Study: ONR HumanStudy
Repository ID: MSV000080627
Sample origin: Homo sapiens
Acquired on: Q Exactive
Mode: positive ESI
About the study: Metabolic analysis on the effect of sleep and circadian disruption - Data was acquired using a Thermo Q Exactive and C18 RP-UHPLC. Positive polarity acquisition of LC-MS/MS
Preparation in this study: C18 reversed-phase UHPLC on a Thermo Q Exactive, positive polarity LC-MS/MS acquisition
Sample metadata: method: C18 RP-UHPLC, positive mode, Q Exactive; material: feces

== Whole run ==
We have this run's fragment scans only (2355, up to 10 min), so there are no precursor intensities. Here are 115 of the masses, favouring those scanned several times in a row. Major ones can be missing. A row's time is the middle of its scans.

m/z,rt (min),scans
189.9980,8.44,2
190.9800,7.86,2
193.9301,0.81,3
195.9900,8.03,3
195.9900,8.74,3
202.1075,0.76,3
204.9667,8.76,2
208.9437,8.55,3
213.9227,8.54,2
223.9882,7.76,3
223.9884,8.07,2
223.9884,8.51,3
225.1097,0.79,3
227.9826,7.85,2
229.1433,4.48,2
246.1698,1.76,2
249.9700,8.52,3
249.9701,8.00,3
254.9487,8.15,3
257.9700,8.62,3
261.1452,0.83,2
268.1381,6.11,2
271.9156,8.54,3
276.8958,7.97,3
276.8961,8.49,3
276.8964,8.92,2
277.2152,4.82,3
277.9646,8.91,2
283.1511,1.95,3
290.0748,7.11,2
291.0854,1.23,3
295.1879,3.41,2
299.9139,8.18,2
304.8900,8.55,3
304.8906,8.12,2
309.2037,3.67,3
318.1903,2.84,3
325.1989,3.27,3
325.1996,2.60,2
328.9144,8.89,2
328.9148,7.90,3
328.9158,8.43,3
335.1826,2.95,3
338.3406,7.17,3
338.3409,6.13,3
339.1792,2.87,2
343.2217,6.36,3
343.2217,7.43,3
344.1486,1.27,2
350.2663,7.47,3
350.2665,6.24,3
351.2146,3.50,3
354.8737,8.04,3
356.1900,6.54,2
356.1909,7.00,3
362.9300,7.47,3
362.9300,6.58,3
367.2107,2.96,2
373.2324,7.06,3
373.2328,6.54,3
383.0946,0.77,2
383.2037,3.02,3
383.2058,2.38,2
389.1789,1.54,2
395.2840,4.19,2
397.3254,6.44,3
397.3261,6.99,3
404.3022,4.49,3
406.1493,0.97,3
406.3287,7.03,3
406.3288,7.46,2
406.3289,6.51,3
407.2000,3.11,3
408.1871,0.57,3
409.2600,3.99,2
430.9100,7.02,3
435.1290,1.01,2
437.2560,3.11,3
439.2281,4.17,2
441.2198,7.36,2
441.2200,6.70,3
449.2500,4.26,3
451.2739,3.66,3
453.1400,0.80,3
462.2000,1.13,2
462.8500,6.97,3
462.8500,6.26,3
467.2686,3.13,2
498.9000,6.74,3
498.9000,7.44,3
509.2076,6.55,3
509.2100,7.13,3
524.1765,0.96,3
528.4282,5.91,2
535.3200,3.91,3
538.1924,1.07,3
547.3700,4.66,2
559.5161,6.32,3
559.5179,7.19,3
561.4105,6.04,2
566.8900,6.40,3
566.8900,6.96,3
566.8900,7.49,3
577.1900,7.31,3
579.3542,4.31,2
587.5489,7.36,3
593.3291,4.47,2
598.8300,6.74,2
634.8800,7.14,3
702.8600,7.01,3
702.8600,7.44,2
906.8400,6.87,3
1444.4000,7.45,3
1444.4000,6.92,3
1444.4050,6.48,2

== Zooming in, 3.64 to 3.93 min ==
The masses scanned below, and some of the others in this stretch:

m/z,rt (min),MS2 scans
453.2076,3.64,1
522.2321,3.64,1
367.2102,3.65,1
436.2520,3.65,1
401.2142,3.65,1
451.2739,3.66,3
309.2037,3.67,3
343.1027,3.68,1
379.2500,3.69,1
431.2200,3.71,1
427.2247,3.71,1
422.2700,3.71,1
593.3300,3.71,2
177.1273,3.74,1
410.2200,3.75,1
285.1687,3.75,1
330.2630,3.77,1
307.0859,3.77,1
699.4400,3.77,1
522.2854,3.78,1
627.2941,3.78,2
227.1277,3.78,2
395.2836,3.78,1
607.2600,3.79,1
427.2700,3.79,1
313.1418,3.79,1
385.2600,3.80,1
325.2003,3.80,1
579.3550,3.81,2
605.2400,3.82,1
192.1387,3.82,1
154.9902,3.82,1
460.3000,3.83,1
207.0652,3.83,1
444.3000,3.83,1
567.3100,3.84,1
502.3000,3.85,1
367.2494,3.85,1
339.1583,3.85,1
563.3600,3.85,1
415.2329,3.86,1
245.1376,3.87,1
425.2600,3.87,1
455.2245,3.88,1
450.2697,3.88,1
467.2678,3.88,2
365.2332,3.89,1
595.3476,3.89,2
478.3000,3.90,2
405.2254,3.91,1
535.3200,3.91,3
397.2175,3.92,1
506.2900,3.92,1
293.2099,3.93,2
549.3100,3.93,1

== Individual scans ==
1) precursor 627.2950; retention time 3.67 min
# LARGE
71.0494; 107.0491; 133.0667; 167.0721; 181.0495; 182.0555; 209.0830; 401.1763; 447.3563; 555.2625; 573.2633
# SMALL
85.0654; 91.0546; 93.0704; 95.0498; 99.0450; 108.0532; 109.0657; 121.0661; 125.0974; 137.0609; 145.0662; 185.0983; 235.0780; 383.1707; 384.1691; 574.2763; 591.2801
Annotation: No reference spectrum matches. Formula: undetermined. Mass differences fit 3 H2O to 573.2633. Fragments with one fitting formula: 137.0609 C8H9O2+, 109.0657 C7H9O+, 99.0450 C5H7O2+, 95.0498 C6H7O+, 93.0704 C7H9+, 91.0546 C7H7+.

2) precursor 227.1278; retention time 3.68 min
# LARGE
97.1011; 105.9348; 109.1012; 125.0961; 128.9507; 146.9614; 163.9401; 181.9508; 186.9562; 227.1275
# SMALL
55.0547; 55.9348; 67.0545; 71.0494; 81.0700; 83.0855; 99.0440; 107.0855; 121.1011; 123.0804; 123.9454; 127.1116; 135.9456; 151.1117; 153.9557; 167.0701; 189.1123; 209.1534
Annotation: The ion is C12H19O4+. This scan alone may not settle the call. Some main peaks are unassigned, so the spectrum may be mixed.

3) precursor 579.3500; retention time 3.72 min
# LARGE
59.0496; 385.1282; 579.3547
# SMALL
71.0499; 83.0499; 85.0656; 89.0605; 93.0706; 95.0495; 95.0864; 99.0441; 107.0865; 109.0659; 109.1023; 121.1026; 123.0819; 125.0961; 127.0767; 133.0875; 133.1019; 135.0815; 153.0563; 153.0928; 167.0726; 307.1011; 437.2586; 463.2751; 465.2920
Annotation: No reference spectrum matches. Formula: undetermined. Fragments with one fitting formula: 135.0815 C9H11O+, 133.1019 C10H13+, 109.1023 C8H13+, 109.0659 C7H9O+, 107.0865 C8H11+, 95.0864 C7H11+, 93.0706 C7H9+, 89.0605 C4H9O2+, 85.0656 C5H9O+, 83.0499 C5H7O+, 71.0499 C4H7O+, 59.0496 C3H7O+. Commonly read as 89.0605 (polyethylene glycol unit), though other structures fit.

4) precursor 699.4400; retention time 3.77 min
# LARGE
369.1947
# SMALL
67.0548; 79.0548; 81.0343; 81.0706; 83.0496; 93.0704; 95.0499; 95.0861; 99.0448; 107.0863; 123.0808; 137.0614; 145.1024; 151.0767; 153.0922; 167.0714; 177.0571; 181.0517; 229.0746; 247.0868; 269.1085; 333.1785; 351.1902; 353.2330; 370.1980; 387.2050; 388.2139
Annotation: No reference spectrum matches. Formula: undetermined. Fragments with one fitting formula: 93.0704 C7H9+, 81.0343 C5H5O+.

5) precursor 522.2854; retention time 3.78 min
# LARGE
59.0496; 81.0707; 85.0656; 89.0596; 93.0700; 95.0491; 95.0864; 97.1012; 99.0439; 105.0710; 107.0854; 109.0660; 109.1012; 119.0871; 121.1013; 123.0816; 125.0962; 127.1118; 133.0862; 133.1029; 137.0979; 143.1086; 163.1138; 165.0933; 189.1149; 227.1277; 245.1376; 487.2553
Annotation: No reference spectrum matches. Formula: undetermined. Fragments with one fitting formula: 121.1013 C9H13+, 109.1012 C8H13+, 109.0660 C7H9O+, 107.0854 C8H11+, 105.0710 C8H9+, 97.1012 C7H13+, 95.0864 C7H11+, 93.0700 C7H9+, 89.0596 C4H9O2+, 85.0656 C5H9O+, 81.0707 C6H9+, 59.0496 C3H7O+. Commonly read as 89.0596 (polyethylene glycol unit), though other structures fit.

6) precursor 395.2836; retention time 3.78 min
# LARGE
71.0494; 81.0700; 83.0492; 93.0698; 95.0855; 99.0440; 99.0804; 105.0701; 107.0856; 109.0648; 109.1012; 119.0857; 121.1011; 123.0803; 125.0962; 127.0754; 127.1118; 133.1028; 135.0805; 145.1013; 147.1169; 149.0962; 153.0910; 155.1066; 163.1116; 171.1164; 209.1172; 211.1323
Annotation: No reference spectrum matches. Formula: undetermined. Fragments with one fitting formula: 147.1169 C11H15+, 145.1013 C11H13+, 121.1011 C9H13+, 119.0857 C9H11+, 109.1012 C8H13+, 107.0856 C8H11+, 105.0701 C8H9+, 95.0855 C7H11+, 93.0698 C7H9+, 81.0700 C6H9+.

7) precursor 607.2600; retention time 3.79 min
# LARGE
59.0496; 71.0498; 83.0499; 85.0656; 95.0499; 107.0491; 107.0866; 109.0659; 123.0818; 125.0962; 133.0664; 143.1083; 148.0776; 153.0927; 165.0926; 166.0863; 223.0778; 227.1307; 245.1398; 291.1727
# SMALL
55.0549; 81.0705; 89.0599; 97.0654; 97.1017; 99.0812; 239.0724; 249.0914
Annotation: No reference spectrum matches. Formula: undetermined. Fragments with one fitting formula: 109.0659 C7H9O+, 107.0866 C8H11+, 99.0812 C6H11O+, 97.1017 C7H13+, 95.0499 C6H7O+, 89.0599 C4H9O2+, 85.0656 C5H9O+, 83.0499 C5H7O+, 81.0705 C6H9+, 71.0498 C4H7O+, 59.0496 C3H7O+, 55.0549 C4H7+. Commonly read as 89.0599 (polyethylene glycol unit), though other structures fit.

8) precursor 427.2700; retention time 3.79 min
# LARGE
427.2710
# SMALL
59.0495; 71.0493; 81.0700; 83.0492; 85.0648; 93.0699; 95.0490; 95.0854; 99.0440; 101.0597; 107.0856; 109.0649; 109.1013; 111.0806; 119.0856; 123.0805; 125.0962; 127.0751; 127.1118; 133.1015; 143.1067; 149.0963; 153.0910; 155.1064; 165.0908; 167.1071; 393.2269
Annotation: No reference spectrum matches. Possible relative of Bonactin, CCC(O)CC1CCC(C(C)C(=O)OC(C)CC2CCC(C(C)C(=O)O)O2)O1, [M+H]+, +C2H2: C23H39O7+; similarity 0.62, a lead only. Tentative formulas, best first: C23H39O7+, score 0.46. Fragments with one fitting formula: 133.1015 C10H13+, 119.0856 C9H11+, 109.1013 C8H13+, 107.0856 C8H11+, 95.0854 C7H11+, 93.0699 C7H9+, 81.0700 C6H9+, 59.0495 C3H7O+.

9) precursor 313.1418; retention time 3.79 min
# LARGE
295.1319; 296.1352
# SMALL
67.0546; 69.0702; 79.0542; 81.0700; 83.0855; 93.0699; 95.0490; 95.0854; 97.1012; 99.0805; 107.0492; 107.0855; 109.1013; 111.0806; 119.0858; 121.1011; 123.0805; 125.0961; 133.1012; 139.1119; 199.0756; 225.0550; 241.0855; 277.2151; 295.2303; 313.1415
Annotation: Ion C19H21O4+, likely [M+H]+ of C19H20O4; structure open. Estimated probability 0.82.
Peak formulas, by exact mass:
67.0546: C5H7+
69.0702: C5H9+
79.0542: C6H7+
81.0700: C6H9+
83.0855: C6H11+
93.0699: C7H9+
95.0490: C6H7O+
95.0854: C7H11+
97.1012: C7H13+
99.0805: C6H11O+
107.0492: C7H7O+
107.0855: C8H11+
109.1013: C8H13+
111.0806: C7H11O+
119.0858: C9H11+
121.1011: C9H13+
133.1012: C10H13+
139.1119: C9H15O+
199.0756: C13H11O2+
225.0550: C14H9O3+ (C5H12O lost)
241.0855: C15H13O3+ (C4H8O lost)
295.1319: C19H19O3+ (H2O lost)
313.1415: precursor

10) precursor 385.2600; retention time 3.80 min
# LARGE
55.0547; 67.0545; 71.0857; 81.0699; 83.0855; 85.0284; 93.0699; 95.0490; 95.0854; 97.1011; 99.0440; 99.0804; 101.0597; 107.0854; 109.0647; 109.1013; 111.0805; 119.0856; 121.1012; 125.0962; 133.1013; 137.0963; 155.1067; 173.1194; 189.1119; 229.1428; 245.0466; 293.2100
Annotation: Ion formula probably C21H37O6+. Another ion of the same compound would help confirm this. Estimated probability 0.54.
Peak formulas, by exact mass:
55.0547: C4H7+
67.0545: C5H7+
71.0857: C5H11+
81.0699: C6H9+
83.0855: C6H11+
85.0284: C4H5O2+
93.0699: C7H9+
95.0490: C6H7O+
95.0854: C7H11+
97.1011: C7H13+
99.0440: C5H7O2+
99.0804: C6H11O+
101.0597: C5H9O2+
107.0854: C8H11+
109.0647: C7H9O+
109.1013: C8H13+
111.0805: C7H11O+
119.0856: C9H11+
121.1012: C9H13+
133.1013: C10H13+
137.0963: C9H13O+
155.1067: C9H15O2+
189.1119: C9H17O4+
229.1428: C12H21O4+
293.2100: C18H29O3+ (C3H8O3 lost)

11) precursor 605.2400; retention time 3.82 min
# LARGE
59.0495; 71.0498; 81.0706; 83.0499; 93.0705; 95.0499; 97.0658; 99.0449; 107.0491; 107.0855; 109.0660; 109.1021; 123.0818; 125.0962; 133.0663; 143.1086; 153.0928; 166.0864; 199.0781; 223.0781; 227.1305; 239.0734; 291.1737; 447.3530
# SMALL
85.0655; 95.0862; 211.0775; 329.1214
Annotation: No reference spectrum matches. Formula: undetermined. Fragments with one fitting formula: 109.1021 C8H13+, 109.0660 C7H9O+, 107.0855 C8H11+, 99.0449 C5H7O2+, 97.0658 C6H9O+, 95.0862 C7H11+, 95.0499 C6H7O+, 93.0705 C7H9+, 85.0655 C5H9O+, 83.0499 C5H7O+, 81.0706 C6H9+, 71.0498 C4H7O+, 59.0495 C3H7O+.

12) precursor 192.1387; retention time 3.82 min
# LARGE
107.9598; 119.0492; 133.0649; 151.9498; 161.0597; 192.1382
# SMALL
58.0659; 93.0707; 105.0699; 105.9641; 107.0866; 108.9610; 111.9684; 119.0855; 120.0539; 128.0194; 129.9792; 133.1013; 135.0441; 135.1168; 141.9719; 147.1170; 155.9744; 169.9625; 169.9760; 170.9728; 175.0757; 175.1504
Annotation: Ion formula probably C12H18NO+. Some main peaks are unassigned, so the spectrum may be mixed.

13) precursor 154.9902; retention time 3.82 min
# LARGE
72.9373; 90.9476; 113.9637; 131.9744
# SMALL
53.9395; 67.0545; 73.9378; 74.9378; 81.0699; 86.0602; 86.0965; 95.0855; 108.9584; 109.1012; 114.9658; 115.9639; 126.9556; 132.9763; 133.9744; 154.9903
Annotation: Reads as inorganic or metal-containing ion. Estimated probability 0.80.

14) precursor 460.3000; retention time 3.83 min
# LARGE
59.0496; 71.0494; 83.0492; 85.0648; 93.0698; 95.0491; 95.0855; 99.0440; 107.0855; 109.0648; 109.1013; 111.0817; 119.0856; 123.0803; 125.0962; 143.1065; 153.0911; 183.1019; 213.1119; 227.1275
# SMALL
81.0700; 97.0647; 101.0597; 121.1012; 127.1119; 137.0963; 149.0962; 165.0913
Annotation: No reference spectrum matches. Tentative formulas, best first: C22H42N3O7+, score 0.08. Fragments with one fitting formula: 121.1012 C9H13+, 119.0856 C9H11+, 111.0817 C7H11O+, 109.1013 C8H13+, 107.0855 C8H11+, 95.0855 C7H11+, 93.0698 C7H9+, 81.0700 C6H9+, 59.0496 C3H7O+.

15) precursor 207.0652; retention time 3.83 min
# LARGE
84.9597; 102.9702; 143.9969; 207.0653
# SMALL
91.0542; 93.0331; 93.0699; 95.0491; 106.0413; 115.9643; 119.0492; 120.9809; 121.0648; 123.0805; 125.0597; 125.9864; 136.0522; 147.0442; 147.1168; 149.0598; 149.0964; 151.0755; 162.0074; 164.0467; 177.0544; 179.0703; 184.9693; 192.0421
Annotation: Ion formula probably C11H11O4+. Some main peaks are unassigned, so the spectrum may be mixed.

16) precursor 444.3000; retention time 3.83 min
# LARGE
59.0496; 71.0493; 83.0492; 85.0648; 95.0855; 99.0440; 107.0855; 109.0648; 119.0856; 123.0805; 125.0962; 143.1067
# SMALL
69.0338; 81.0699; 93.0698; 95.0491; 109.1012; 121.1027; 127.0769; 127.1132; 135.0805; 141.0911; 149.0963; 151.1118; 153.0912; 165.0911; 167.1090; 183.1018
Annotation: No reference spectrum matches. Formula: undetermined. Fragments with one fitting formula: 119.0856 C9H11+, 109.1012 C8H13+, 107.0855 C8H11+, 95.0855 C7H11+, 93.0698 C7H9+, 81.0699 C6H9+, 59.0496 C3H7O+.

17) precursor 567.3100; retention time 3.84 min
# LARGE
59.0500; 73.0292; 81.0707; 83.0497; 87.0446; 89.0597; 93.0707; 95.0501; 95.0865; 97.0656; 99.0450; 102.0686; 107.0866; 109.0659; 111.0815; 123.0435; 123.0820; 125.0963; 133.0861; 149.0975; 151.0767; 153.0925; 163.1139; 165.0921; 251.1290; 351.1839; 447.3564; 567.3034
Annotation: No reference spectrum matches. Formula: undetermined. Fragments with one fitting formula: 111.0815 C7H11O+, 109.0659 C7H9O+, 107.0866 C8H11+, 99.0450 C5H7O2+, 97.0656 C6H9O+, 95.0865 C7H11+, 95.0501 C6H7O+, 93.0707 C7H9+, 89.0597 C4H9O2+, 87.0446 C4H7O2+, 81.0707 C6H9+, 73.0292 C3H5O2+, 59.0500 C3H7O+. Commonly read as 89.0597 (polyethylene glycol unit), though other structures fit.

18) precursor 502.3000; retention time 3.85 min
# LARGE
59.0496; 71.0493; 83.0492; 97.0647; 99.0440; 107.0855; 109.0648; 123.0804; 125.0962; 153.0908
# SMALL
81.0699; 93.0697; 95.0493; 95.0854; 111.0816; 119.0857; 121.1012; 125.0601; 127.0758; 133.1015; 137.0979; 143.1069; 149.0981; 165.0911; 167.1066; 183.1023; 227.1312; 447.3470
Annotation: Ion formula probably C25H44NO9+. Another ion of the same compound would help confirm this. Estimated probability 0.85.
Peak formulas, by exact mass:
59.0496: C3H7O+
71.0493: C4H7O+
81.0699: C6H9+
83.0492: C5H7O+
93.0697: C7H9+
95.0493: C6H7O+
95.0854: C7H11+
97.0647: C6H9O+
99.0440: C5H7O2+
107.0855: C8H11+
109.0648: C7H9O+
111.0816: C7H11O+
119.0857: C9H11+
121.1012: C9H13+
125.0601: C7H9O2+
127.0758: C7H11O2+
133.1015: C10H13+
143.1069: C8H15O2+
153.0908: C9H13O2+
165.0911: C10H13O2+
167.1066: C10H15O2+
183.1023: C10H15O3+

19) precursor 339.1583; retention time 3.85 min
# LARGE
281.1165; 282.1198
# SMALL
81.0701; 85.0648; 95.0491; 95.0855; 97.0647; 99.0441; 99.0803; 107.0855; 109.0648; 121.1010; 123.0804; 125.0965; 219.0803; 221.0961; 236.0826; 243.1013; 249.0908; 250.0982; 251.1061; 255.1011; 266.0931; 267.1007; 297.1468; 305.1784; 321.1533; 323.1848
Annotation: The ion is C21H23O4+. This scan alone may not settle the call. Estimated probability 0.92.
Peak formulas, by exact mass:
255.1011: C16H15O3+ (C5H8O lost)
267.1007: C17H15O3+ (C4H8O lost)
281.1165: C18H17O3+ (C3H6O lost)
297.1468: C19H21O3+ (C2H2O lost)

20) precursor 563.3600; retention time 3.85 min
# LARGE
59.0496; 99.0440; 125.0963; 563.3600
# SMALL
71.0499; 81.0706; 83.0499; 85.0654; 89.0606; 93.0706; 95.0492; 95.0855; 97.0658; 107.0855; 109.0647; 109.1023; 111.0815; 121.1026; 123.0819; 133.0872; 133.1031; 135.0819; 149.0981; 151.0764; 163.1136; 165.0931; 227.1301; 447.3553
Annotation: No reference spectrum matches. Formula: undetermined. Fragments with one fitting formula: 111.0815 C7H11O+, 109.1023 C8H13+, 107.0855 C8H11+, 97.0658 C6H9O+, 95.0855 C7H11+, 93.0706 C7H9+, 89.0606 C4H9O2+, 83.0499 C5H7O+, 81.0706 C6H9+, 71.0499 C4H7O+, 59.0496 C3H7O+. Commonly read as 89.0606 (polyethylene glycol unit), though other structures fit.

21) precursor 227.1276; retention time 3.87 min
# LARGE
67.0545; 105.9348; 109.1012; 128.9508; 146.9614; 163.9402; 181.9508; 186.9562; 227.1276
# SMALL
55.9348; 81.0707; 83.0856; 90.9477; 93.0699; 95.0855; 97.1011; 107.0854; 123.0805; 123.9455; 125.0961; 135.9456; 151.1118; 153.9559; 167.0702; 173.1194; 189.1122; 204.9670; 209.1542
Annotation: The ion is C12H19O4+. This scan alone may not settle the call. Some main peaks are unassigned, so the spectrum may be mixed.

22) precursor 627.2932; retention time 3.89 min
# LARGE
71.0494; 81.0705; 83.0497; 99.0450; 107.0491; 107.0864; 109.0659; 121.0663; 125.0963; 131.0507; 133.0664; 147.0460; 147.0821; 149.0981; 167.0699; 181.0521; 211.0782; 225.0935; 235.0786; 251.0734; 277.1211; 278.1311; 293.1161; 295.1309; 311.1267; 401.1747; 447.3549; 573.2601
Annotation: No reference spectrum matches. Formula: undetermined. Mass differences fit 3 H2O to 573.2601. Fragments with one fitting formula: 109.0659 C7H9O+, 107.0864 C8H11+, 99.0450 C5H7O2+, 81.0705 C6H9+.

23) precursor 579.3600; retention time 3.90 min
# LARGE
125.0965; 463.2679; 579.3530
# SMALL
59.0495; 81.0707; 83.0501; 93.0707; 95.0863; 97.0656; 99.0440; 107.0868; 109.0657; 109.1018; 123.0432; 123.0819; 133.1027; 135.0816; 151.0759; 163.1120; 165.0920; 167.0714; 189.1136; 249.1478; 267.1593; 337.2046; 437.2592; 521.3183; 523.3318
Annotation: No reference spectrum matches. Formula: undetermined. Fragments with one fitting formula: 135.0816 C9H11O+, 109.1018 C8H13+, 109.0657 C7H9O+, 107.0868 C8H11+, 97.0656 C6H9O+, 95.0863 C7H11+, 93.0707 C7H9+, 83.0501 C5H7O+, 81.0707 C6H9+, 59.0495 C3H7O+.

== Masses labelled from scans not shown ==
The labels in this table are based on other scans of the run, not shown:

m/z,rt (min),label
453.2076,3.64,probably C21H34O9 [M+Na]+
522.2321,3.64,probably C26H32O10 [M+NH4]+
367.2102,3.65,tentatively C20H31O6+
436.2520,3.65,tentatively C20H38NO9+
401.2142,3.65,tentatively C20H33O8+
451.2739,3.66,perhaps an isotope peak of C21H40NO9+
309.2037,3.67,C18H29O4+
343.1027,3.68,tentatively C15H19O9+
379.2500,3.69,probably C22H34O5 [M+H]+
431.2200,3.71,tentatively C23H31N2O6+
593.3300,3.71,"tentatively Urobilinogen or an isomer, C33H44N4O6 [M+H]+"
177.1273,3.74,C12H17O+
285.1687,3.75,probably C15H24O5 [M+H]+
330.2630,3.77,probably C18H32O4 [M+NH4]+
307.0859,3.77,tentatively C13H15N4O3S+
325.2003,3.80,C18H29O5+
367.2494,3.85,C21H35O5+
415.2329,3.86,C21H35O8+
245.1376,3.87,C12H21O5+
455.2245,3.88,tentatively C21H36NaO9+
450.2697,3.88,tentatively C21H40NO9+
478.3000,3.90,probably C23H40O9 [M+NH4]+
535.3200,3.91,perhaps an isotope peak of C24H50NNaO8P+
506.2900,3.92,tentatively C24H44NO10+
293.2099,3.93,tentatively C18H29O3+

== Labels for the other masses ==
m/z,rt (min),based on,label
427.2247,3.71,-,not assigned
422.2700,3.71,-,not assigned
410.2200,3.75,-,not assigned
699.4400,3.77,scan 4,not assigned
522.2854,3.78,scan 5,not assigned
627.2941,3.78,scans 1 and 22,not assigned
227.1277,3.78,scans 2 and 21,probably C12H19O4+ (the spectrum may be mixed)
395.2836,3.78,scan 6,not assigned
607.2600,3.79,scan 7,not assigned
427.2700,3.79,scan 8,not assigned
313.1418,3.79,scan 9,probably C19H20O4 [M+H]+
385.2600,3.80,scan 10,tentatively C21H37O6+
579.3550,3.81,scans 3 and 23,not assigned
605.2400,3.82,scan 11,not assigned
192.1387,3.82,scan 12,tentatively C12H18NO+ (the spectrum may be mixed)
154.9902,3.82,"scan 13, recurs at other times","probably an inorganic or metal-containing ion (perhaps background, or a peak's tail)"
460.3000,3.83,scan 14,not assigned
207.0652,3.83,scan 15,tentatively C11H11O4+ (the spectrum may be mixed)
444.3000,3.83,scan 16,not assigned
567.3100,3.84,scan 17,not assigned
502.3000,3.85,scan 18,tentatively C25H44NO9+
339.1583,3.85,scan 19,probably C21H23O4+
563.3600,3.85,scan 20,not assigned
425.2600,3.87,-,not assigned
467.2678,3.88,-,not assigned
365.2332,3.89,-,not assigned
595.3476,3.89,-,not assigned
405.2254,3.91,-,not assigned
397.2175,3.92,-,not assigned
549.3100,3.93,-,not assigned